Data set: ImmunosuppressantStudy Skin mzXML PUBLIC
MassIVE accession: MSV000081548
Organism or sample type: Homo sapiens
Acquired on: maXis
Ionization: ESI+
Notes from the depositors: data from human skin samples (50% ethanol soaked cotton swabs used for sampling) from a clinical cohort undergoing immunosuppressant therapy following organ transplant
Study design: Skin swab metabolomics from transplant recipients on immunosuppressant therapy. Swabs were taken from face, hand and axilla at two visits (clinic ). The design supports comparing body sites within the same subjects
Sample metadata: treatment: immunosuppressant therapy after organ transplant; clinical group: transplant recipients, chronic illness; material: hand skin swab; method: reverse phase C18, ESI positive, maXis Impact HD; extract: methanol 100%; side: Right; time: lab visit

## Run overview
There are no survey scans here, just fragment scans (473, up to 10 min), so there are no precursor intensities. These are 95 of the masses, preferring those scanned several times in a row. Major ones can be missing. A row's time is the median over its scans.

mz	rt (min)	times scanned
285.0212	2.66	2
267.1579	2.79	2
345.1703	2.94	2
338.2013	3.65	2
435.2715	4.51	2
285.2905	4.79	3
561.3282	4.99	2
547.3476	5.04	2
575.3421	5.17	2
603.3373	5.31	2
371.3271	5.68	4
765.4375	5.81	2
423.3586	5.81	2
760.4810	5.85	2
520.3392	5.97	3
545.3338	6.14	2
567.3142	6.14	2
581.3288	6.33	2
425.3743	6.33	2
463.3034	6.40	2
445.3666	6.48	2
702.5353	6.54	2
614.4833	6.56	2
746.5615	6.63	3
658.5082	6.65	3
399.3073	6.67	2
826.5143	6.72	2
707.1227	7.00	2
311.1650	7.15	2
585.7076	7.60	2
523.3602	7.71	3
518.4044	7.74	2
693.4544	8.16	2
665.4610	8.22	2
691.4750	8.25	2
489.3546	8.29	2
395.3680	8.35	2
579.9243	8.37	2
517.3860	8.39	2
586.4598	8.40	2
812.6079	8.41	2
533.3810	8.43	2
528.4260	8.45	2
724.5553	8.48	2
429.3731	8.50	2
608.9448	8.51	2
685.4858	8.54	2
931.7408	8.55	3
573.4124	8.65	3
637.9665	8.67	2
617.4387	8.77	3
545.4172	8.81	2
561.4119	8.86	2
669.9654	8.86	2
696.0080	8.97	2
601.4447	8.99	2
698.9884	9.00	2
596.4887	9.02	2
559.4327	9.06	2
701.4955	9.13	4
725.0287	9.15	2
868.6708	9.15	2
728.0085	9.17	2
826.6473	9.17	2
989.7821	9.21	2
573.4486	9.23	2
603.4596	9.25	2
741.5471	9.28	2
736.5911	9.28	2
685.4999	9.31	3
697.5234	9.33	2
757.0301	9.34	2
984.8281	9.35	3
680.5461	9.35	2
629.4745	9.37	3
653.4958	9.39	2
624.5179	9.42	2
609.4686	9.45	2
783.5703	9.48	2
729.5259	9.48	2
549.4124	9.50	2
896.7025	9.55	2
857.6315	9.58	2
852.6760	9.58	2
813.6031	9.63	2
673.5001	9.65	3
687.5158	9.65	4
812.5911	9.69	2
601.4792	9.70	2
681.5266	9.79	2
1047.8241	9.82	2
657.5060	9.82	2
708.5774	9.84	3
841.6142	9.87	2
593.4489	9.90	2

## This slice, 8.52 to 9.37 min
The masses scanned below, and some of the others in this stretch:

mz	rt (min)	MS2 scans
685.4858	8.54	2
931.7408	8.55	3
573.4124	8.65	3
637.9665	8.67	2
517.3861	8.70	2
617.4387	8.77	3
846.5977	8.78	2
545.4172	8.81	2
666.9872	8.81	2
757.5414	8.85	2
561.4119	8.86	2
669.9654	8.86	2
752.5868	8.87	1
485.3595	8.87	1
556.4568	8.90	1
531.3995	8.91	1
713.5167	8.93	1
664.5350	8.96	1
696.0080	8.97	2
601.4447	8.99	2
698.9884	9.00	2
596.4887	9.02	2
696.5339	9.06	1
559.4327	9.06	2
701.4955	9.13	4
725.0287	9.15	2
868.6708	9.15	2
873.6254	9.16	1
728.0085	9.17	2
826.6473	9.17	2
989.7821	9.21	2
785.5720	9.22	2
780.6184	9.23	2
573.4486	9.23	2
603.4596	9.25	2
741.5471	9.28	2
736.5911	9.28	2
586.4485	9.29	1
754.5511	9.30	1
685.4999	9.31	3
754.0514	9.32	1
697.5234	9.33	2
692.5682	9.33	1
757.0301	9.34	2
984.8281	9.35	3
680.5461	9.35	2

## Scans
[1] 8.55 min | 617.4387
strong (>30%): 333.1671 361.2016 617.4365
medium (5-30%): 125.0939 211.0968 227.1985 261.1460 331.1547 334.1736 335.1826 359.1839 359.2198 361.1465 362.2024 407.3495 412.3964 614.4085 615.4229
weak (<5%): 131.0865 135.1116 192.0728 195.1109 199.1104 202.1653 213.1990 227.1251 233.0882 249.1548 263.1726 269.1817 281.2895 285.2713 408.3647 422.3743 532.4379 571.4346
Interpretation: Fragments with one fitting formula: 131.0865 C10H11+. No confident formula. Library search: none.

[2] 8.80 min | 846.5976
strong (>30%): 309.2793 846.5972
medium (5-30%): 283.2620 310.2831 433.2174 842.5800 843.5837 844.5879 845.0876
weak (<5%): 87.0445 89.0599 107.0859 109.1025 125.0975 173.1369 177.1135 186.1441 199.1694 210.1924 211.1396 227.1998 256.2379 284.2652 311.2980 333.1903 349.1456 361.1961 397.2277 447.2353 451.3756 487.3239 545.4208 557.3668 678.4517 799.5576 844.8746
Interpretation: Fragments with one fitting formula: 107.0859 C8H11+, 89.0599 C4H9O2+, 87.0445 C4H7O2+. No confident formula. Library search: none.

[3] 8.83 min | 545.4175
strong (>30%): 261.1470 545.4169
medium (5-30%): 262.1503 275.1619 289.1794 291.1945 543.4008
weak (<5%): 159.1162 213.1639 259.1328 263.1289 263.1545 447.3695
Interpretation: Tentative composition C32H58NaO5+.
Peaks:
  545.4169: precursor
  275.1619: C15H24NaO3+

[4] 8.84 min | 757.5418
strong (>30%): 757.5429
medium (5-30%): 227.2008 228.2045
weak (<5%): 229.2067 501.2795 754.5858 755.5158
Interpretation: C40H78NaO11+; most likely C40H78O11 as [M+Na]+. No structure assigned. Likely class: Glycerolipids. This ion alone may not settle the call.
Peaks:
  757.5429: precursor
  227.2008: C14H27O2+

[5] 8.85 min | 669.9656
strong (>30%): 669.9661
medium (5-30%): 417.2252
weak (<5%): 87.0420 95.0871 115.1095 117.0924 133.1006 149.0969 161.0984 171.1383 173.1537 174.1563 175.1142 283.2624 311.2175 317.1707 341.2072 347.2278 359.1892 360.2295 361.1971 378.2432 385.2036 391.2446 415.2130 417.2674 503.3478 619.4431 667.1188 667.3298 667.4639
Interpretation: Fragments with one fitting formula: 149.0969 C10H13O+, 133.1006 C10H13+. No confident formula. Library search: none.

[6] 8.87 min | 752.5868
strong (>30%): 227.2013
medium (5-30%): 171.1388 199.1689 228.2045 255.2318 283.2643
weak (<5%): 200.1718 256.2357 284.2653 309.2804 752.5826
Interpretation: Elutes with scan 4, and the two masses fit one molecule, C40H78O11, as [M+Na]+ there and [M+NH4]+ here. Tentatively CCCCCCCCCCCC(=O)OCCOCCOCCOCCOCCOCCOCCOCCOC(=O)CCCCCCCCCCC or a related isomer (C40H78O11, [M+NH4]+). Likely class: Glycerolipids.
Peaks:
  752.5826: precursor
  283.2643: C18H35O2+
  255.2318: C16H31O2+
  227.2013: C14H27O2+
  199.1689: C12H23O2+
  171.1388: C10H19O2+

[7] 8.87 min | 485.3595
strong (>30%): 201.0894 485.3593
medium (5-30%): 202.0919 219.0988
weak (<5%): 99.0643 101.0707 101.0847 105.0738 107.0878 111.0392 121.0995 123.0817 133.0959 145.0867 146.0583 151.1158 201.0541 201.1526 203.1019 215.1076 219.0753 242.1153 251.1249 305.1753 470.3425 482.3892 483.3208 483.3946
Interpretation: Tentative composition C29H50NaO4+.
Peaks:
  485.3593: precursor
  219.0988: C11H16NaO3+
  201.0894: C11H14NaO2+

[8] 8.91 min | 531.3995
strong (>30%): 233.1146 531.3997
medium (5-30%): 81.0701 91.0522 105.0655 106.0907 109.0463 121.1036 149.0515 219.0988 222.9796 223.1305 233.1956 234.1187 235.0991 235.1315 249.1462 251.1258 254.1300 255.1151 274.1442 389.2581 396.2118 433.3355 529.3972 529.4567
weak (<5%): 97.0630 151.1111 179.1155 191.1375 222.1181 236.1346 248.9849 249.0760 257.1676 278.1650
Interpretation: Fragments with one fitting formula: 105.0655 C3H9N2O2+, 81.0701 C6H9+. No confident formula. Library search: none.

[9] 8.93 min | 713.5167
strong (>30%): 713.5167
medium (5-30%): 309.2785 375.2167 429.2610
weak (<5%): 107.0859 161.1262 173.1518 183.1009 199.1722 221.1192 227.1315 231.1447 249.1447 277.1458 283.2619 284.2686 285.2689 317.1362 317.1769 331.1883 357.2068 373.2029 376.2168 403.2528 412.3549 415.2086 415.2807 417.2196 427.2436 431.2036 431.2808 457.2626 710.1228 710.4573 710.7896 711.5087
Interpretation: Tentative composition C38H74NaO10+. This ion alone may not settle the call.

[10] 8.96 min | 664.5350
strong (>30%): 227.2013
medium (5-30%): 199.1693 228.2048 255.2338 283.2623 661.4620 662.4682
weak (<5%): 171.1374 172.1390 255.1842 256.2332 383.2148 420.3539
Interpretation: Tentatively CCCCCCCCCCCCCCCC(=O)OCCOCCOCCOCCOCCOCCOC(=O)CCCCCCC or a related isomer (C36H70O9, [M+NH4]+). A better scan would help confirm this.
Ranked candidates for C36H70O9 [M+NH4]+:
  CCCCCCCCCCCCCCCC(=O)OCCOCCOCCOCCOCCOCCOC(=O)CCCCCCC 24%
  CCCCCCCCCCCC(=O)OCCOCCOCCOCCOCCOCCOC(=O)CCCCCCCCCCC 23%
  CCCCCCCCCCCCCC(=O)OCCOCCOCCOCCOCCOCCOC(=O)CCCCCCCCC (in silico) 4%
  something else 49%
Peaks:
  283.2623: C18H35O2+
  227.2013: C14H27O2+
  199.1693: C12H23O2+
  171.1374: C10H19O2+

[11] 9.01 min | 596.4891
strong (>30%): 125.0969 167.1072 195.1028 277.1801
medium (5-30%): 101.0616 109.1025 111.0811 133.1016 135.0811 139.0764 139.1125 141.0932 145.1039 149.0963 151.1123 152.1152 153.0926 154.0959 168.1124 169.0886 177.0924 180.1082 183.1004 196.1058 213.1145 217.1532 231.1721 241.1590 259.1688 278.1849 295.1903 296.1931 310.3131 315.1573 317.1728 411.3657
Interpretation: C35H66NO6+; most likely C35H62O6 as [M+NH4]+. No structure assigned.
Peaks:
  317.1728: C19H25O4+
  295.1903: C17H27O4+
  277.1801: C17H25O3+
  259.1688: C17H23O2+
  241.1590: C17H21O+
  213.1145: C14H15NO+•
  195.1028: C11H15O3+
  169.0886: C12H11N+•
  167.1072: C10H15O2+
  151.1123: C10H15O+
  149.0963: C10H13O+
  139.1125: C9H15O+
  139.0764: C8H11O2+
  135.0811: C9H11O+
  133.1016: C10H13+
  125.0969: C8H13O+
  111.0811: C7H11O+

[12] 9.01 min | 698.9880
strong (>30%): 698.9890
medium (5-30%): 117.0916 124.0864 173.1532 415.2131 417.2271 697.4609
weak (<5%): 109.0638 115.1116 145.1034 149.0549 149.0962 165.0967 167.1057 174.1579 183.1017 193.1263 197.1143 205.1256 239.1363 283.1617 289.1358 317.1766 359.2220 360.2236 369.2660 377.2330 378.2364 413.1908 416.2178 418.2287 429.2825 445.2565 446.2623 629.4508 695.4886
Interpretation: Fragments with one fitting formula: 124.0864 C6H10N3+, 117.0916 C6H13O2+. No confident formula. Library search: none.

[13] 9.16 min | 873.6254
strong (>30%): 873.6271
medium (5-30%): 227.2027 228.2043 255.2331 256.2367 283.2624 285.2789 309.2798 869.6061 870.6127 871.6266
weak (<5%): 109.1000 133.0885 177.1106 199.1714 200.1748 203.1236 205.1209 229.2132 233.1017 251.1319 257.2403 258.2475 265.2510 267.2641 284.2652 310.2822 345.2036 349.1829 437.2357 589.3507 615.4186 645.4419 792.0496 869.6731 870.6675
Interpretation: Ion formula C46H90NaO13+; adduct and structure open. This ion alone may not settle the call.

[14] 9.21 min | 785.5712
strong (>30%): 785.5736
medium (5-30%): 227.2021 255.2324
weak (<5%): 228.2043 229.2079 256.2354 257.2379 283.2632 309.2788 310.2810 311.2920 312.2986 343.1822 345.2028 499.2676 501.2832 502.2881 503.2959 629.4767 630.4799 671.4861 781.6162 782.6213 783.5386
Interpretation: Tentative composition C42H82NaO11+. This ion alone may not settle the call.

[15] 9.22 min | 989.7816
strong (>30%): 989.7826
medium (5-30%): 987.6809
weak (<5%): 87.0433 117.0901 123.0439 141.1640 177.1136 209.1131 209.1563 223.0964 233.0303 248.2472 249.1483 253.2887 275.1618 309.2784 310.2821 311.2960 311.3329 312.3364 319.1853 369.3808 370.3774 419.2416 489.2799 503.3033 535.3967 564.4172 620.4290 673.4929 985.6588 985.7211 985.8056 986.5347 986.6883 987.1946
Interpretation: Fragments with one fitting formula: 141.1640 C10H21+, 87.0433 C4H7O2+. No confident formula. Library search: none.

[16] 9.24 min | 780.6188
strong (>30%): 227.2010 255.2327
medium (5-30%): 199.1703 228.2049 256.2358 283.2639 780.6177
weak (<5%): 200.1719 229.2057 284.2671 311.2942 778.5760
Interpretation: C42H86NO11+; most likely C42H82O11 as [M+NH4]+. No structure assigned. Likely class: Glycerolipids.
Ranked candidates for C42H82O11 [M+NH4]+:
  CCCCCCCCCCCCCC(=O)OCCOCCOCCOCCOCCOCCOCCOCCOC(=O)CCCCCCCCCCC (in silico) 21%
  something else 79%
Peaks:
  780.6177: precursor
  311.2942: C20H39O2+
  283.2639: C18H35O2+
  255.2327: C16H31O2+
  227.2010: C14H27O2+
  199.1703: C12H23O2+

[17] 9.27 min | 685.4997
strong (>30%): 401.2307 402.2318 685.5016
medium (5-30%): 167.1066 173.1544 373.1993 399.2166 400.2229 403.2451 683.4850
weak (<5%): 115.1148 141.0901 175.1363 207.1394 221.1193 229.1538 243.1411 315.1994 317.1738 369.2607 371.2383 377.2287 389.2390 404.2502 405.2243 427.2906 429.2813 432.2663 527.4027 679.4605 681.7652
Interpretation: Tentative composition C40H70NaO7+.
Peaks:
  685.5016: precursor
  429.2813: C21H42NaO7+
  403.2451: C22H36NaO5+
  401.2307: C22H34NaO5+
  399.2166: C22H32NaO5+
  173.1544: C10H21O2+
  167.1066: C10H15O2+

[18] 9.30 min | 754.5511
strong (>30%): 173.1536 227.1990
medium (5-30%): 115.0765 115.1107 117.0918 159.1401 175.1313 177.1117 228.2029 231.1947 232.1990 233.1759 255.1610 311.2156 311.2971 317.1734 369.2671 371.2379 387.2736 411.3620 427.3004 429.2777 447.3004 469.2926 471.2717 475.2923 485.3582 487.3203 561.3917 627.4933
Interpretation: Fragments with one fitting formula: 117.0918 C6H13O2+, 115.0765 C6H11O2+. No confident formula. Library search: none.

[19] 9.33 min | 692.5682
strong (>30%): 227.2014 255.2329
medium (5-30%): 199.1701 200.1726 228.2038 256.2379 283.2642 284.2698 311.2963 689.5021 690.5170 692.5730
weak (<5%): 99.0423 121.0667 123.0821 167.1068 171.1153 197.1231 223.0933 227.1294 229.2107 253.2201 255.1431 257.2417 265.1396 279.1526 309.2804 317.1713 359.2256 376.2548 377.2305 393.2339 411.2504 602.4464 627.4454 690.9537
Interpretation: C38H78NO9+; most likely C38H74O9 as [M+NH4]+. No structure assigned.
Ranked candidates for C38H74O9 [M+NH4]+:
  CCCCCCCCCCCCCC(=O)OCCOCCOCCOCCOCCOCCOC(=O)CCCCCCCCCCC (in silico) 22%
  something else 78%
Peaks:
  692.5730: precursor
  377.2305: C22H33O5+
  311.2963: C20H39O2+
  283.2642: C18H35O2+
  255.2329: C16H31O2+
  227.2014: C14H27O2+
  199.1701: C12H23O2+

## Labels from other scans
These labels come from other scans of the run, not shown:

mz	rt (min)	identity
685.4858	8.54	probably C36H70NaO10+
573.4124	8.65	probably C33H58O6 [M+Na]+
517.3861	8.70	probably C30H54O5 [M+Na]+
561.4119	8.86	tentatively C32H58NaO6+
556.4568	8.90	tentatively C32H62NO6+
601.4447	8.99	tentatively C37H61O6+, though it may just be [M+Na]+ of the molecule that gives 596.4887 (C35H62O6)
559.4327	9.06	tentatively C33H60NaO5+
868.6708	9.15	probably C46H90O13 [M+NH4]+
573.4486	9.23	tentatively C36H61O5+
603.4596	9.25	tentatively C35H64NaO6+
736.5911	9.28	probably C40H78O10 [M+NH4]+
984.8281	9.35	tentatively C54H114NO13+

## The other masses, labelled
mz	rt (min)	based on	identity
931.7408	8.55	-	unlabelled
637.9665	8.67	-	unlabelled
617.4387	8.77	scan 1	unlabelled
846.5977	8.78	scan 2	unlabelled
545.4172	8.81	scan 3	tentatively C32H58NaO5+
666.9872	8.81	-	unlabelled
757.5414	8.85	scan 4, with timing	probably [M+Na]+ of the molecule that gives 752.5868 (C40H78O11), usually a lab contaminant
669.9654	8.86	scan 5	unlabelled
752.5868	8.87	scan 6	tentatively CCCCCCCCCCCC(=O)OCCOCCOCCOCCOCCOCCOCCOCCOC(=O)CCCCCCCCCCC or an isomer, C40H78O11 [M+NH4]+, usually a lab contaminant
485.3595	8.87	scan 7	tentatively C29H50NaO4+
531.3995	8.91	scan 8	unlabelled
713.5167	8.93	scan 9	tentatively C38H74NaO10+
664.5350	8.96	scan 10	tentatively CCCCCCCCCCCCCCCC(=O)OCCOCCOCCOCCOCCOCCOC(=O)CCCCCCC or an isomer, C36H70O9 [M+NH4]+, usually a lab contaminant
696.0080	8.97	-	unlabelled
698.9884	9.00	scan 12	unlabelled
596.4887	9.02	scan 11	probably C35H62O6 [M+NH4]+
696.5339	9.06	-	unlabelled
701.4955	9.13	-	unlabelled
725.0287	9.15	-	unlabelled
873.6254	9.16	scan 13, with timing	probably [M+Na]+ of the molecule that gives 868.6708 (C46H90O13)
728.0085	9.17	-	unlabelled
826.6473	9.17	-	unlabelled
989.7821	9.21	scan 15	unlabelled
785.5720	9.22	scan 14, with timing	probably [M+Na]+ of the molecule that gives 780.6184 (C42H82O11)
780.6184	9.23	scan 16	probably C42H82O11 [M+NH4]+
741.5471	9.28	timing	probably [M+Na]+ of the molecule that gives 736.5911 (C40H78O10)
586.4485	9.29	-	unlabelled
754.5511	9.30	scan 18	unlabelled
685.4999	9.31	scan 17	tentatively C40H70NaO7+
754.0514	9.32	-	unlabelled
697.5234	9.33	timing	probably [M+Na]+ of the molecule that gives 692.5682 (C38H74O9)
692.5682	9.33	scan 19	probably C38H74O9 [M+NH4]+
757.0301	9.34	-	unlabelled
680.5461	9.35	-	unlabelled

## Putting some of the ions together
- At 8.87 min, 2 masses probably come from one molecule, tentatively CCCCCCCCCCCC(=O)OCCOCCOCCOCCOCCOCCOCCOCCOC(=O)CCCCCCCCCCC or an isomer (C40H78O11), usually a lab contaminant: 752.5868 [M+NH4]+ and 757.5414 [M+Na]+.
- At 9.15 min, 2 masses probably come from one molecule, C46H90O13: 868.6708 [M+NH4]+ and 873.6254 [M+Na]+.
- At 9.23 min, 2 masses probably come from one molecule, C42H82O11: 780.6184 [M+NH4]+ and 785.5720 [M+Na]+.
- At 9.28 min, 2 masses probably come from one molecule, C40H78O10: 736.5911 [M+NH4]+ and 741.5471 [M+Na]+.
- At 9.33 min, 2 masses probably come from one molecule, C38H74O9: 692.5682 [M+NH4]+ and 697.5234 [M+Na]+.